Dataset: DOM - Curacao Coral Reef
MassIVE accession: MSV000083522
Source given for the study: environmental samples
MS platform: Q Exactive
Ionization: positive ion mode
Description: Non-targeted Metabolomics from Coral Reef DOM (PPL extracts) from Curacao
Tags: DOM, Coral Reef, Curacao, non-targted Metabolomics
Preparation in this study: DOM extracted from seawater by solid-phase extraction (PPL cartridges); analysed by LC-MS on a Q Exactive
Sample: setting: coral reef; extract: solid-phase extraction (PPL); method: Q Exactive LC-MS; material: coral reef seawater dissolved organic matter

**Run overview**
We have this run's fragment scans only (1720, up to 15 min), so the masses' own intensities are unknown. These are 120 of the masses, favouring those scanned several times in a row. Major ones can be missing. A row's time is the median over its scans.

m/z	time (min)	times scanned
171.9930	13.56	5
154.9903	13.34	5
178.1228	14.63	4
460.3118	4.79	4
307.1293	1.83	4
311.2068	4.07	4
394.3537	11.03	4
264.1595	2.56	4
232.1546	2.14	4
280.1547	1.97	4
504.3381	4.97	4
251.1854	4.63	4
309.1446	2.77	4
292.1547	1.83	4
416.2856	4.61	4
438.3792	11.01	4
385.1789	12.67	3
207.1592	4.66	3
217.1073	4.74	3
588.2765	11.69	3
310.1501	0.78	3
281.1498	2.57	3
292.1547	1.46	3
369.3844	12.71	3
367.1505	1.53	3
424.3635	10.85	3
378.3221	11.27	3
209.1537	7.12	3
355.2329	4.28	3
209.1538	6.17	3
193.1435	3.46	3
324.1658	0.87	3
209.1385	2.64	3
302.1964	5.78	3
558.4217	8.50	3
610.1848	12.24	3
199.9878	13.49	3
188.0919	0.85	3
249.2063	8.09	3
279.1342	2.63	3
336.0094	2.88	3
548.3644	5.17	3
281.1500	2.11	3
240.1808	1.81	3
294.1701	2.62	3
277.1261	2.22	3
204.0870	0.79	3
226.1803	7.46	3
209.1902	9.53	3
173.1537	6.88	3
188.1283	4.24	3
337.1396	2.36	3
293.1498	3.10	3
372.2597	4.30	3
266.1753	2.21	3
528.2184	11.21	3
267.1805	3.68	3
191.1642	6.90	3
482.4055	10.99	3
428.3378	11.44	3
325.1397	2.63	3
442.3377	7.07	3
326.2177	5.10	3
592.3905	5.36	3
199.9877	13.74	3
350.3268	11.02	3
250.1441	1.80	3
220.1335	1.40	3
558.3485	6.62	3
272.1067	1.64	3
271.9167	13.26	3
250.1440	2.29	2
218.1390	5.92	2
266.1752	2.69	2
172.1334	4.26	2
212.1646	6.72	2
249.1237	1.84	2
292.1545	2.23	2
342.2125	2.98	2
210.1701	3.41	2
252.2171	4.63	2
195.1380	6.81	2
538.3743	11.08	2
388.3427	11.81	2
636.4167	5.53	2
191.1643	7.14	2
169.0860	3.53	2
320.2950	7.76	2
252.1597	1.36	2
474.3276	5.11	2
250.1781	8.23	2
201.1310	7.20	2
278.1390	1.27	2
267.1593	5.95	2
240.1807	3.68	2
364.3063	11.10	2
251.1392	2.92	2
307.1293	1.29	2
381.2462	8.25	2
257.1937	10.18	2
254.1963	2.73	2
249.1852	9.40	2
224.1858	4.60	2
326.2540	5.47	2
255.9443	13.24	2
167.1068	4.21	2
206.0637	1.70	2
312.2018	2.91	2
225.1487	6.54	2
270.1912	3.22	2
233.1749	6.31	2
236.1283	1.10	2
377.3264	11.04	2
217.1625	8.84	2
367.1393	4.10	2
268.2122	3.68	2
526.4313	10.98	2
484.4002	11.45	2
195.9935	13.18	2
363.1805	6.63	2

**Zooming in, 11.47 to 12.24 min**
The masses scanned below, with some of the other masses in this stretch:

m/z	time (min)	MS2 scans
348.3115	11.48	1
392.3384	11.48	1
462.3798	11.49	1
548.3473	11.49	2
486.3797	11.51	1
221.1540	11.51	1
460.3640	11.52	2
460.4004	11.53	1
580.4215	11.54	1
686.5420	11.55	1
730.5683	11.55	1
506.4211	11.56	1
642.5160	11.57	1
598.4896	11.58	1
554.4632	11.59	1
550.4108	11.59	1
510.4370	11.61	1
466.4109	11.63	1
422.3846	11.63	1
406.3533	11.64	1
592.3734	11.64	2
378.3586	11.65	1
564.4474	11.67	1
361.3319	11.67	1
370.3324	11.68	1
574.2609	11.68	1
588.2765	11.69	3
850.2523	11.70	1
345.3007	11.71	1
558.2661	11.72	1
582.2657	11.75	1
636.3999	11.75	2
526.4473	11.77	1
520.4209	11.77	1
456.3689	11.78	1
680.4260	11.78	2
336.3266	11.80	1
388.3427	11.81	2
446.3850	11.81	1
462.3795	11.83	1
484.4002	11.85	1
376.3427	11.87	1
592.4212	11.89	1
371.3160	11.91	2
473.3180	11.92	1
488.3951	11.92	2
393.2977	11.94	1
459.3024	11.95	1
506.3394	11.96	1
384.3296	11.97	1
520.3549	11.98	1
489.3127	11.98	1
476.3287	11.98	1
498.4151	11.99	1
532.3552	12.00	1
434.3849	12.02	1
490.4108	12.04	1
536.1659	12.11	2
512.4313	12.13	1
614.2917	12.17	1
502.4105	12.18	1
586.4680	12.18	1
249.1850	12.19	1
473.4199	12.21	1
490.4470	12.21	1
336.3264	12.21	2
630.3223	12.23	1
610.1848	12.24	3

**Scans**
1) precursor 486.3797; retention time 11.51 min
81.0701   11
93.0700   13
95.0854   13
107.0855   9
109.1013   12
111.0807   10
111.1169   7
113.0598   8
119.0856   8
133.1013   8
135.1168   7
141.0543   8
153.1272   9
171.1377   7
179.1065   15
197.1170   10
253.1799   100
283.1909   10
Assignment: Likely formula C27H48O6 ([M+NH4]+, ion C27H52NO6+). Confidence 0.81.
Annotated peaks: 81.0701 C6H9+; 93.0700 C7H9+; 95.0854 C7H11+; 107.0855 C8H11+; 109.1013 C8H13+; 111.0807 C7H11O+; 111.1169 C8H15+; 113.0598 C6H9O2+; 119.0856 C9H11+; 133.1013 C10H13+; 135.1168 C10H15+; 141.0543 C7H9O3+; 153.1272 C10H17O+; 171.1377 C10H19O2+; 179.1065 C11H15O2+; 197.1170 C11H17O3+; 253.1799 C15H25O3+; 283.1909 C16H27O4+

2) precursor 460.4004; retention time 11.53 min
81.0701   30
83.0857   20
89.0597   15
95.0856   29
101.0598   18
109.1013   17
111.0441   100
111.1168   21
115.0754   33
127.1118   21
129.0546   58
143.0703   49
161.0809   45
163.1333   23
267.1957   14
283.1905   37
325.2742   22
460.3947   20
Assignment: Likely formula C26H50O5 ([M+NH4]+, ion C26H54NO5+). This scan alone may not settle the call. Confidence 0.80.
Annotated peaks: 81.0701 C6H9+; 83.0857 C6H11+; 95.0856 C7H11+; 101.0598 C5H9O2+; 109.1013 C8H13+; 111.0441 C6H7O2+; 111.1168 C8H15+; 115.0754 C6H11O2+; 127.1118 C8H15O+; 129.0546 C6H9O3+; 143.0703 C7H11O3+; 161.0809 C7H13O4+; 163.1333 C8H19O3+; 460.3947 C26H54NO5+ (precursor)

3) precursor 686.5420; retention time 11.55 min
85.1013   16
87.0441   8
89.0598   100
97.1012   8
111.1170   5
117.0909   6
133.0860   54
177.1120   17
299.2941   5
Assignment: [M+NH4]+ of C35H72O11; a weak lead is CCCCCCCCCCCCCCCOCCOCCOCCOCCOCCOCCOCCOCCOCCOCCO or something close to it. Confidence 0.63.
Annotated peaks: 85.1013 C6H13+; 87.0441 C4H7O2+; 89.0598 C4H9O2+; 97.1012 C7H13+; 111.1170 C8H15+; 117.0909 C6H13O2+; 133.0860 C6H13O3+; 177.1120 C8H17O4+; 299.2941 C19H39O2+

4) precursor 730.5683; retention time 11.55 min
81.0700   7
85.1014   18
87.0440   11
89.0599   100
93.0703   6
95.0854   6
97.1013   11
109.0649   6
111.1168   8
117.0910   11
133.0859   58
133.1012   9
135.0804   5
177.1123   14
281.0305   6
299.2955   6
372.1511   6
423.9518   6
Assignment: [M+NH4]+ of C37H76O12; a weak lead is CCCCCCCCCCCCCCCOCCOCCOCCOCCOCCOCCOCCOCCOCCOCCOCCO or something close to it. Confidence 0.51.
Candidates for C37H76O12 [M+NH4]+, with the chance of each: CCCCCCCCCCCCCCCOCCOCCOCCOCCOCCOCCOCCOCCOCCOCCOCCO (0.41); something else (0.59)
Annotated peaks: 81.0700 C6H9+; 85.1014 C6H13+; 87.0440 C4H7O2+; 89.0599 C4H9O2+; 93.0703 C7H9+; 95.0854 C7H11+; 97.1013 C7H13+; 109.0649 C7H9O+; 111.1168 C8H15+; 117.0910 C6H13O2+; 133.0859 C6H13O3+; 133.1012 C10H13+; 135.0804 C9H11O+; 177.1123 C8H17O4+

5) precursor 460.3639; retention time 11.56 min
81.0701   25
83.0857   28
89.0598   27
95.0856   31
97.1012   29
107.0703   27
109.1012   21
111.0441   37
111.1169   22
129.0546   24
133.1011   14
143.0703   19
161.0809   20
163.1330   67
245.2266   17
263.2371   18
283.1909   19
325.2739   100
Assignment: Likely formula C25H46O6 ([M+NH4]+, ion C25H50NO6+). This scan alone may not settle the call. Confidence 0.82.
Annotated peaks: 81.0701 C6H9+; 83.0857 C6H11+; 95.0856 C7H11+; 97.1012 C7H13+; 107.0703 C4H11O3+; 109.1012 C8H13+; 111.0441 C6H7O2+; 111.1169 C8H15+; 129.0546 C6H9O3+; 133.1011 C10H13+; 143.0703 C7H11O3+; 161.0809 C7H13O4+; 163.1330 C8H19O3+; 245.2266 C18H29+; 325.2739 C20H37O3+

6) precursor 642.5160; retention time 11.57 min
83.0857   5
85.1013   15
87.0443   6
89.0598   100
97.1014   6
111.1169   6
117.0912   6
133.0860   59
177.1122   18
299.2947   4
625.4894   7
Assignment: [M+NH4]+ of C33H68O10; a weak lead is CCCCCCCCCCCCCCCOCCOCCOCCOCCOCCOCCOCCOCCOCCO or something close to it. Confidence 0.51.
Annotated peaks: 83.0857 C6H11+; 85.1013 C6H13+; 87.0443 C4H7O2+; 89.0598 C4H9O2+; 97.1014 C7H13+; 111.1169 C8H15+; 117.0912 C6H13O2+; 133.0860 C6H13O3+; 177.1122 C8H17O4+; 299.2947 C19H39O2+; 625.4894 C33H69O10+

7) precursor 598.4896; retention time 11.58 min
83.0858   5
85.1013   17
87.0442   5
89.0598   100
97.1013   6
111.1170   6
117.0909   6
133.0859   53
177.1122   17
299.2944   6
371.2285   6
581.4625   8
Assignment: [M+NH4]+ of C31H64O9; a weak lead is CCCCCCCCCCCCCCCOCCOCCOCCOCCOCCOCCOCCOCCO or something close to it. Confidence 0.68.
Annotated peaks: 83.0858 C6H11+; 85.1013 C6H13+; 87.0442 C4H7O2+; 97.1013 C7H13+; 111.1170 C8H15+; 117.0909 C6H13O2+; 299.2944 C19H39O2+; 371.2285 C16H35O9+; 581.4625 C31H65O9+

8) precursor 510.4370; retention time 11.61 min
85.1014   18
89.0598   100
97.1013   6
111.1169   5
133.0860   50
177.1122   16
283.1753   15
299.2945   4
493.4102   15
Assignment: [M+NH4]+ of C27H56O7; a weak lead is CCCCCCCCCCCCCCCOCCOCCOCCOCCOCCOCCO or something close to it. Confidence 0.50. Class: Organooxygen compounds.
Annotated peaks: 85.1014 C6H13+; 97.1013 C7H13+; 111.1169 C8H15+; 283.1753 C12H27O7+; 493.4102 C27H57O7+

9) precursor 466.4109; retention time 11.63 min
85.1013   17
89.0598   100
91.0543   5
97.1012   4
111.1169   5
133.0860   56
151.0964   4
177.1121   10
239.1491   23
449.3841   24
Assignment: [M+NH4]+ of C25H52O6; a weak lead is CCCCCCCCCCCCCCCOCCOCCOCCOCCOCCO or something close to it. Confidence 0.54.
Annotated peaks: 85.1013 C6H13+; 91.0543 C7H7+; 97.1012 C7H13+; 111.1169 C8H15+; 151.0964 C6H15O4+; 239.1491 C10H23O6+; 449.3841 C25H53O6+

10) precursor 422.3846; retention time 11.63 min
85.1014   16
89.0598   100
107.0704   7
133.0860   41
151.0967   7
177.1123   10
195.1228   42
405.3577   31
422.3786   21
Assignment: [M+NH4]+ of C23H48O5; a weak lead is 2-[2-[2-(2-pentadecoxyethoxy)ethoxy]ethoxy]ethanol, CCCCCCCCCCCCCCCOCCOCCOCCOCCO or something close to it. Confidence 0.52.
Annotated peaks: 85.1014 C6H13+; 107.0704 C4H11O3+; 151.0967 C6H15O4+; 195.1228 C8H19O5+; 405.3577 C23H49O5+

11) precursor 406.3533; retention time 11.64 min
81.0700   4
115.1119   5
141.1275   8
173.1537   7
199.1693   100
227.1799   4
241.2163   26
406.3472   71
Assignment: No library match. Candidate ion formulas, none certain: C22H48NO5+, score 0.69. If C22H48NO5+: fragment formulas: 199.1693 C12H23O2+, 173.1537 C10H21O2+, 141.1275 C9H17O+, 115.1119 C7H15O+, 81.0700 C6H9+.

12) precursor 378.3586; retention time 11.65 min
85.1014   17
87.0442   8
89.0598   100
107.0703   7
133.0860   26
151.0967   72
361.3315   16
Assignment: [M+NH4]+ of C21H44O4; a weak lead is 2-[2-(2-pentadecoxyethoxy)ethoxy]ethanol, CCCCCCCCCCCCCCCOCCOCCOCCO or something close to it. Confidence 0.66.
Annotated peaks: 85.1014 C6H13+; 87.0442 C4H7O2+; 107.0703 C4H11O3+; 151.0967 C6H15O4+; 361.3315 C21H45O4+

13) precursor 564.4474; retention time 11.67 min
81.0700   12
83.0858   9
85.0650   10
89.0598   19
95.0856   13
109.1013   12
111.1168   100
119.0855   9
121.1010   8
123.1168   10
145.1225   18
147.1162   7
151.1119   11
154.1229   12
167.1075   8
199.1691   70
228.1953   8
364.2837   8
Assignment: Ion formula probably C30H62NO8+. Another ion of the same compound would help confirm this. Confidence 0.59.
Annotated peaks: 81.0700 C6H9+; 83.0858 C6H11+; 85.0650 C5H9O+; 95.0856 C7H11+; 109.1013 C8H13+; 111.1168 C8H15+; 119.0855 C9H11+; 121.1010 C9H13+; 123.1168 C9H15+; 145.1225 C8H17O2+; 147.1162 C11H15+; 151.1119 C10H15O+; 154.1229 C9H16NO+; 167.1075 C10H15O2+; 199.1691 C12H23O2+; 228.1953 C13H26NO2+

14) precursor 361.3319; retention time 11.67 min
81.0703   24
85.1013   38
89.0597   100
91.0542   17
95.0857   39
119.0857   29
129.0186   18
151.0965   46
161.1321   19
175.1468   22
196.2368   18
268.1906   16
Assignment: Comes out with scan 12, and together they fit one molecule, C21H44O4, as [M+NH4]+ there and [M+H]+ here. The ion is then C21H45O4+.
Annotated peaks: 81.0703 C6H9+; 85.1013 C6H13+; 91.0542 C7H7+; 95.0857 C7H11+; 119.0857 C9H11+; 151.0965 C6H15O4+; 161.1321 C12H17+

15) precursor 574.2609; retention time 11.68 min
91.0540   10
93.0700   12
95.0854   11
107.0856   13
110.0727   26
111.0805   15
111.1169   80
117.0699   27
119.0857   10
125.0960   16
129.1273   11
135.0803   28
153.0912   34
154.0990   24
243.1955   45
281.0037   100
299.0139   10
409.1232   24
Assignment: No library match. Candidate ion formulas, none certain: C25H40N3O12+, score 0.60. If C25H40N3O12+: fragments: 299.0139 C10H7N2O9+, 243.1955 C14H27O3+, 153.0912 C9H13O2+, 135.0803 C9H11O+, 129.1273 C8H17O+, 125.0960 C8H13O+, 119.0857 C9H11+, 117.0699 C9H9+, 111.1169 C8H15+, 111.0805 C7H11O+, 107.0856 C8H11+, 95.0854 C7H11+, 93.0700 C7H9+, 91.0540 C7H7+.

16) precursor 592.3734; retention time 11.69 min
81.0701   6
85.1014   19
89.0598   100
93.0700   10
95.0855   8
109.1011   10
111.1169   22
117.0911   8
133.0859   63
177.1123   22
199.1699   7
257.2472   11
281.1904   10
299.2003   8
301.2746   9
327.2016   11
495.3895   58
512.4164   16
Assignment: [M+NH4]+ of C26H54O11S; a weak lead is CCCCCCCCCCCCOCCOCCOCCOCCOCCOCCOCCOS(=O)(=O)O or something close to it. Confidence 0.53.
Annotated peaks: 81.0701 C6H9+; 85.1014 C6H13+; 89.0598 C4H9O2+; 93.0700 C7H9+; 95.0855 C7H11+; 109.1011 C8H13+; 111.1169 C8H15+; 117.0911 C6H13O2+; 133.0859 C6H13O3+; 177.1123 C8H17O4+; 199.1699 C12H23O2+; 257.2472 C16H33O2+; 281.1904 C20H25O+; 299.2003 C20H27O2+; 301.2746 C18H37O3+; 327.2016 C14H31O8+; 495.3895 C26H55O8+

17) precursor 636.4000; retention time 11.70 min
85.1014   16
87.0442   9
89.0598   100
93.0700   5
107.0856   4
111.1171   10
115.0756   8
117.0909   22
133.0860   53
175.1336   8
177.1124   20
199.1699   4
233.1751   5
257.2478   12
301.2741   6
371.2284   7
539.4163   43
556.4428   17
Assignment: [M+NH4]+ of C28H58O12S; a weak lead is CCCCCCCCCCCCOCCOCCOCCOCCOCCOCCOCCOCCOS(=O)(=O)O or something close to it. Confidence 0.70. Class: Organic sulfuric acids and derivatives.
Annotated peaks: 85.1014 C6H13+; 87.0442 C4H7O2+; 89.0598 C4H9O2+; 93.0700 C7H9+; 107.0856 C8H11+; 111.1171 C8H15+; 115.0756 C6H11O2+; 117.0909 C6H13O2+; 133.0860 C6H13O3+; 175.1336 C9H19O3+; 177.1124 C8H17O4+; 199.1699 C12H23O2+; 233.1751 C12H25O4+; 257.2478 C16H33O2+; 301.2741 C18H37O3+; 371.2284 C16H35O9+; 539.4163 C28H59O9+

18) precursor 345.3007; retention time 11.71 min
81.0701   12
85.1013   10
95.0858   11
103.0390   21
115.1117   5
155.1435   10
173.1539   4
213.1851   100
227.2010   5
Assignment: Likely formula C20H40O4 ([M+H]+, ion C20H41O4+). Confidence 0.77. Class: Fatty Acyls.
Annotated peaks: 81.0701 C6H9+; 85.1013 C6H13+; 95.0858 C7H11+; 103.0390 C4H7O3+; 115.1117 C7H15O+; 155.1435 C10H19O+; 173.1539 C10H21O2+; 213.1851 C13H25O2+; 227.2010 C14H27O2+

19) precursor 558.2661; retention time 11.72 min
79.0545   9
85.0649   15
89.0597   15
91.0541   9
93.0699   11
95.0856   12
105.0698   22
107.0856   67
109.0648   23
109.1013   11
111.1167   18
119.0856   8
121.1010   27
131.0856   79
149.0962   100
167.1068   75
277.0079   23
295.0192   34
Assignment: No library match. Candidate ion formulas, none certain: C25H40N3O11+, score 0.24. Small ions: 167.1068 C10H15O2+, 149.0962 C10H13O+, 131.0856 C10H11+, 121.1010 C9H13+, 119.0856 C9H11+, 111.1167 C8H15+, 109.1013 C8H13+, 109.0648 C7H9O+, 107.0856 C8H11+, 105.0698 C8H9+, 95.0856 C7H11+, 93.0699 C7H9+, 91.0541 C7H7+, 89.0597 C4H9O2+, 85.0649 C5H9O+, 79.0545 C6H7+.

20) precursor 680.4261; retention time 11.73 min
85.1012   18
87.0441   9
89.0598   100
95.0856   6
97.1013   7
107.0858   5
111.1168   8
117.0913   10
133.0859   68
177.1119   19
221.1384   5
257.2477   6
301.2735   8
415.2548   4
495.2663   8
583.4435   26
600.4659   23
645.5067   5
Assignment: [M+NH4]+ of C30H62O13S; a weak lead is CCCCCCCCCCCCOCCOCCOCCOCCOCCOCCOCCOCCOCCOS(=O)(=O)O or something close to it. Confidence 0.57.
Annotated peaks: 85.1012 C6H13+; 87.0441 C4H7O2+; 89.0598 C4H9O2+; 95.0856 C7H11+; 97.1013 C7H13+; 107.0858 C8H11+; 111.1168 C8H15+; 117.0913 C6H13O2+; 133.0859 C6H13O3+; 177.1119 C8H17O4+; 221.1384 C10H21O5+; 257.2477 C16H33O2+; 301.2735 C18H37O3+; 415.2548 C18H39O10+

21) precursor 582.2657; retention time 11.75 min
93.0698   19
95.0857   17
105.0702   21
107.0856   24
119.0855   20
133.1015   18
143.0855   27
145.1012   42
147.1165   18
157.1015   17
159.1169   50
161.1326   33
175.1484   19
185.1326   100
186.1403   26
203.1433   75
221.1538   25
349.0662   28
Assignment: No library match. Candidate ion formulas, none certain: C27H40N3O11+, score 0.34. Small ions: 161.1326 C12H17+, 159.1169 C12H15+, 157.1015 C12H13+, 147.1165 C11H15+, 145.1012 C11H13+, 143.0855 C11H11+, 133.1015 C10H13+, 119.0855 C9H11+, 107.0856 C8H11+, 105.0702 C8H9+, 95.0857 C7H11+, 93.0698 C7H9+.

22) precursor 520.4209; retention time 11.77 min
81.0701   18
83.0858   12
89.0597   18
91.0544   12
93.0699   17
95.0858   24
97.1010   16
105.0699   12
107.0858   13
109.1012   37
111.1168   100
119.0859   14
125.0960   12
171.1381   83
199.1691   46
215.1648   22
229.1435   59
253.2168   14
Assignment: Likely formula C28H54O7 ([M+NH4]+, ion C28H58NO7+). Confidence 0.78.
Annotated peaks: 81.0701 C6H9+; 83.0858 C6H11+; 91.0544 C7H7+; 93.0699 C7H9+; 95.0858 C7H11+; 97.1010 C7H13+; 105.0699 C8H9+; 107.0858 C8H11+; 109.1012 C8H13+; 111.1168 C8H15+; 119.0859 C9H11+; 125.0960 C8H13O+; 171.1381 C10H19O2+; 199.1691 C12H23O2+; 215.1648 C12H23O3+; 229.1435 C12H21O4+; 253.2168 C16H29O2+

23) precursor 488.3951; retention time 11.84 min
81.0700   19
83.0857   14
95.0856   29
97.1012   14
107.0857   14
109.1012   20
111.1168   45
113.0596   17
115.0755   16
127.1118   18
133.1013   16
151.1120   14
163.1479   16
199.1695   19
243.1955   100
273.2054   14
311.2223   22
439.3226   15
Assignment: Likely formula C27H50O6 ([M+NH4]+, ion C27H54NO6+). This scan alone may not settle the call. Confidence 0.89.
Annotated peaks: 81.0700 C6H9+; 83.0857 C6H11+; 95.0856 C7H11+; 97.1012 C7H13+; 107.0857 C8H11+; 109.1012 C8H13+; 111.1168 C8H15+; 113.0596 C6H9O2+; 115.0755 C6H11O2+; 127.1118 C8H15O+; 133.1013 C10H13+; 151.1120 C10H15O+; 163.1479 C12H19+; 199.1695 C12H23O2+; 243.1955 C14H27O3+; 273.2054 C15H29O4+

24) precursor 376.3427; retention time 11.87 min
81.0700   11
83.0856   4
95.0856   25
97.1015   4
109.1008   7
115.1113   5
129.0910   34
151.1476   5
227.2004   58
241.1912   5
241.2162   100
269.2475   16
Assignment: Ion formula probably C21H46NO4+. Another ion of the same compound would help confirm this.

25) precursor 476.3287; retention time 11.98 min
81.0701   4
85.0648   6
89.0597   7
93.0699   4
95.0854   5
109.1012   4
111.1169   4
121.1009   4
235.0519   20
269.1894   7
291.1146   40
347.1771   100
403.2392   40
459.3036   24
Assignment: [M+NH4]+ of C28H43O3P; best candidate, uncertain: bis(2,4-ditert-butylphenyl) hydrogen phosphite, CC(C)(C)c1ccc(OP(O)Oc2ccc(C(C)(C)C)cc2C(C)(C)C)c(C(C)(C)C)c1. Confidence 0.53.
Candidates for C28H43O3P [M+NH4]+, with the chance of each: bis(2,4-ditert-butylphenyl) hydrogen phosphite, CC(C)(C)c1ccc(OP(O)Oc2ccc(C(C)(C)C)cc2C(C)(C)C)c(C(C)(C)C)c1 (0.53); something else (0.47)
Annotated peaks: 81.0701 C6H9+; 93.0699 C7H9+; 95.0854 C7H11+; 109.1012 C8H13+; 111.1169 C8H15+; 121.1009 C9H13+; 235.0519 C12H12O3P+; 291.1146 C16H20O3P+; 347.1771 C20H28O3P+; 403.2392 C24H36O3P+; 459.3036 C28H44O3P+

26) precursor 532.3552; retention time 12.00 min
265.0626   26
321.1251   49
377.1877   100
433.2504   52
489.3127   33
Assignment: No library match. Candidate ion formulas, none certain: C31H51NO4P+, score 0.47.

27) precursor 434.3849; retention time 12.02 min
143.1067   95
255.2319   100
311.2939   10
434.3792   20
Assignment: Ion formula probably C24H52NO5+. Another ion of the same compound would help confirm this.

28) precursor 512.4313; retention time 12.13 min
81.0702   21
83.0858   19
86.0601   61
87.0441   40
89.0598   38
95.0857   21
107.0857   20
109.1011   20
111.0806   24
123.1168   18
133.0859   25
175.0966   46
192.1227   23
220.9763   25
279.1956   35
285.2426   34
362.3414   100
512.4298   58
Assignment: Ion formula probably C30H58NO5+. Confidence 0.84.
Annotated peaks: 81.0702 C6H9+; 83.0858 C6H11+; 86.0601 C4H8NO+; 87.0441 C4H7O2+; 95.0857 C7H11+; 107.0857 C8H11+; 109.1011 C8H13+; 111.0806 C7H11O+; 123.1168 C9H15+; 175.0966 C8H15O4+; 192.1227 C8H18NO4+; 279.1956 C17H27O3+; 285.2426 C17H33O3+; 362.3414 C24H44NO+; 512.4298 C30H58NO5+ (precursor)

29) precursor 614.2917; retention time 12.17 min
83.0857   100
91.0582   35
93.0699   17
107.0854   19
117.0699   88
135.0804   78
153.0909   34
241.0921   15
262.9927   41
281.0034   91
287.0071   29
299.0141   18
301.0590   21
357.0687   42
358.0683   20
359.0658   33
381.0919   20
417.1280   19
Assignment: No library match. No confident formula. Small ions: 135.0804 C9H11O+, 117.0699 C9H9+, 107.0854 C8H11+, 93.0699 C7H9+, 83.0857 C6H11+.

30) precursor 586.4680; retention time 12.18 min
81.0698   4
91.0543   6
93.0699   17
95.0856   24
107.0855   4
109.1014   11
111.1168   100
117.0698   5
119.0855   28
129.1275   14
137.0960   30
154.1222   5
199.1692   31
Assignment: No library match. Candidate ion formulas, none certain: C33H64NO7+, score 0.89. If C33H64NO7+: fragments: 199.1692 C12H23O2+, 154.1222 C9H16NO+, 137.0960 C9H13O+, 129.1275 C8H17O+, 119.0855 C9H11+, 117.0698 C9H9+, 111.1168 C8H15+, 109.1014 C8H13+, 107.0855 C8H11+, 95.0856 C7H11+, 93.0699 C7H9+, 91.0543 C7H7+, 81.0698 C6H9+.

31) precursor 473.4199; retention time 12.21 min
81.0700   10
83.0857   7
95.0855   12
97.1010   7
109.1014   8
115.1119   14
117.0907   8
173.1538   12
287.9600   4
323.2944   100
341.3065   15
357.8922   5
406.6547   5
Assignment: Ion formula probably C28H57O5+. Another ion of the same compound would help confirm this. Some main peaks are unassigned, so the spectrum may be mixed.

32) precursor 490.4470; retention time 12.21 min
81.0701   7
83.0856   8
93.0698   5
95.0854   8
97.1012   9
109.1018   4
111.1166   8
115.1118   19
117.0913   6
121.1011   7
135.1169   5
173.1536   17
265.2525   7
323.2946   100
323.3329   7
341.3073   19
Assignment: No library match. Candidate ion formulas, none certain: C28H60NO5+, score 0.15. Small ions: 173.1536 C10H21O2+, 121.1011 C9H13+, 117.0913 C6H13O2+, 115.1118 C7H15O+, 111.1166 C8H15+, 97.1012 C7H13+, 95.0854 C7H11+, 93.0698 C7H9+, 83.0856 C6H11+, 81.0701 C6H9+.

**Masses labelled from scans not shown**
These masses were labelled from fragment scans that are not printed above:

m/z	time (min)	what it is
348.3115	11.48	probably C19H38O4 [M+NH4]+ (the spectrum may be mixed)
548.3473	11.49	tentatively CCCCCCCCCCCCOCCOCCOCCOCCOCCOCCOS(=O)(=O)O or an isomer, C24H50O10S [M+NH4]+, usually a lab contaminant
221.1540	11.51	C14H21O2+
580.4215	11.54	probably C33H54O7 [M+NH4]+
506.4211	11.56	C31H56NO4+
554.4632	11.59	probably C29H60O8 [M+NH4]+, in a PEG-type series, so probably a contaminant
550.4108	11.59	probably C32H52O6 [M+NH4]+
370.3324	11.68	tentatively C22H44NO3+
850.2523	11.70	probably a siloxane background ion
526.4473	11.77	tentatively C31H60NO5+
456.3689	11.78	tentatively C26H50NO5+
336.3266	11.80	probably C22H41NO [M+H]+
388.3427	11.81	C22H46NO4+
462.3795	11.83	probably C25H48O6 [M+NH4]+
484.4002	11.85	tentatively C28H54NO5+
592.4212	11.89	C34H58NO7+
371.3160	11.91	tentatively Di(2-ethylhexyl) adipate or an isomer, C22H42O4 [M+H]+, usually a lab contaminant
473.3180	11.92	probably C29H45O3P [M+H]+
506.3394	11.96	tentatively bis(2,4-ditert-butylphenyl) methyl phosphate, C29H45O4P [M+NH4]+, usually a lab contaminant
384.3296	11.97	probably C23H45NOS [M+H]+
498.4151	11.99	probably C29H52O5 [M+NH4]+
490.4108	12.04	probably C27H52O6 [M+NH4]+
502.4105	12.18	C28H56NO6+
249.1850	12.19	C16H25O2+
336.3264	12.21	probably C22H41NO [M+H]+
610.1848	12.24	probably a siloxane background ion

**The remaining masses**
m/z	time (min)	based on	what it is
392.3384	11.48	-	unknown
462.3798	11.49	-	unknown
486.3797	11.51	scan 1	probably C27H48O6 [M+NH4]+
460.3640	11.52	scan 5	probably C25H46O6 [M+NH4]+
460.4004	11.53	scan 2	probably C26H50O5 [M+NH4]+
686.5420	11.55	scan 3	tentatively CCCCCCCCCCCCCCCOCCOCCOCCOCCOCCOCCOCCOCCOCCOCCO or an isomer, C35H72O11 [M+NH4]+, usually a lab contaminant
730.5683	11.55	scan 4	tentatively CCCCCCCCCCCCCCCOCCOCCOCCOCCOCCOCCOCCOCCOCCOCCOCCO or an isomer, C37H76O12 [M+NH4]+, usually a lab contaminant
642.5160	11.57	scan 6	tentatively CCCCCCCCCCCCCCCOCCOCCOCCOCCOCCOCCOCCOCCOCCO or an isomer, C33H68O10 [M+NH4]+, usually a lab contaminant
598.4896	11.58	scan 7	tentatively CCCCCCCCCCCCCCCOCCOCCOCCOCCOCCOCCOCCOCCO or an isomer, C31H64O9 [M+NH4]+, usually a lab contaminant
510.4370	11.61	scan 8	tentatively CCCCCCCCCCCCCCCOCCOCCOCCOCCOCCOCCO or an isomer, C27H56O7 [M+NH4]+, usually a lab contaminant
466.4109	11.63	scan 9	tentatively CCCCCCCCCCCCCCCOCCOCCOCCOCCOCCO or an isomer, C25H52O6 [M+NH4]+, usually a lab contaminant
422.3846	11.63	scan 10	tentatively 2-[2-[2-(2-pentadecoxyethoxy)ethoxy]ethoxy]ethanol or an isomer, C23H48O5 [M+NH4]+, usually a lab contaminant
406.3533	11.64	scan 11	unknown
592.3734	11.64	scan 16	tentatively CCCCCCCCCCCCOCCOCCOCCOCCOCCOCCOCCOS(=O)(=O)O or an isomer, C26H54O11S [M+NH4]+, usually a lab contaminant
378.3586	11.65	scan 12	tentatively 2-[2-(2-pentadecoxyethoxy)ethoxy]ethanol or an isomer, C21H44O4 [M+NH4]+, usually a lab contaminant
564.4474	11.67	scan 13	tentatively C30H62NO8+
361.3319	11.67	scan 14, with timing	probably [M+H]+ of the molecule that gives 378.3586 (tentatively 2-[2-(2-pentadecoxyethoxy)ethoxy]ethanol or an isomer), usually a lab contaminant
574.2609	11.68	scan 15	unknown
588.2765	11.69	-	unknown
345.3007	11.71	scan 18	probably C20H40O4 [M+H]+
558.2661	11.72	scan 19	unknown
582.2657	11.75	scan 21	unknown
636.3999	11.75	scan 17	tentatively CCCCCCCCCCCCOCCOCCOCCOCCOCCOCCOCCOCCOS(=O)(=O)O or an isomer, C28H58O12S [M+NH4]+, usually a lab contaminant
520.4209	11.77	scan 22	probably C28H54O7 [M+NH4]+
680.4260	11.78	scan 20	tentatively CCCCCCCCCCCCOCCOCCOCCOCCOCCOCCOCCOCCOCCOS(=O)(=O)O or an isomer, C30H62O13S [M+NH4]+, usually a lab contaminant
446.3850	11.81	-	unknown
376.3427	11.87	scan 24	tentatively C21H46NO4+
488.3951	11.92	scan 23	probably C27H50O6 [M+NH4]+
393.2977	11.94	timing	probably [M+Na]+ of the molecule that gives 371.3160 (tentatively Di(2-ethylhexyl) adipate or an isomer), usually a lab contaminant
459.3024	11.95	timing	probably [M+H]+ of the molecule that gives 476.3287 (C28H43O3P), usually a lab contaminant
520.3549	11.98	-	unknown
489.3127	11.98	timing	probably [M+H]+ of the molecule that gives 506.3394 (tentatively bis(2,4-ditert-butylphenyl) methyl phosphate), usually a lab contaminant
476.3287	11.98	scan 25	tentatively bis(2,4-ditert-butylphenyl) hydrogen phosphite, C28H43O3P [M+NH4]+, usually a lab contaminant
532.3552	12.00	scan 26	unknown
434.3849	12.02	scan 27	tentatively C24H52NO5+
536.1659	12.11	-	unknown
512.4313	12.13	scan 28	tentatively C30H58NO5+
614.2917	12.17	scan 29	unknown
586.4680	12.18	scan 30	unknown
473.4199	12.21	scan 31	tentatively C28H57O5+ (the spectrum may be mixed)
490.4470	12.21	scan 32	unknown
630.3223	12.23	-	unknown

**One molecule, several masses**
- At 11.65 min, 2 masses probably come from one molecule, tentatively 2-[2-(2-pentadecoxyethoxy)ethoxy]ethanol or an isomer (C21H44O4), usually a lab contaminant: 378.3586 [M+NH4]+ and 361.3319 [M+H]+.
- At 11.91 min, 2 masses probably come from one molecule, tentatively Di(2-ethylhexyl) adipate or an isomer (C22H42O4), usually a lab contaminant: 371.3160 [M+H]+ and 393.2977 [M+Na]+.
- At 11.96 min, 2 masses probably come from one molecule, tentatively bis(2,4-ditert-butylphenyl) methyl phosphate (C29H45O4P), usually a lab contaminant: 506.3394 [M+NH4]+ and 489.3127 [M+H]+.
- At 11.98 min, 2 masses probably come from one molecule, tentatively bis(2,4-ditert-butylphenyl) hydrogen phosphite (C28H43O3P), usually a lab contaminant: 476.3287 [M+NH4]+ and 459.3024 [M+H]+.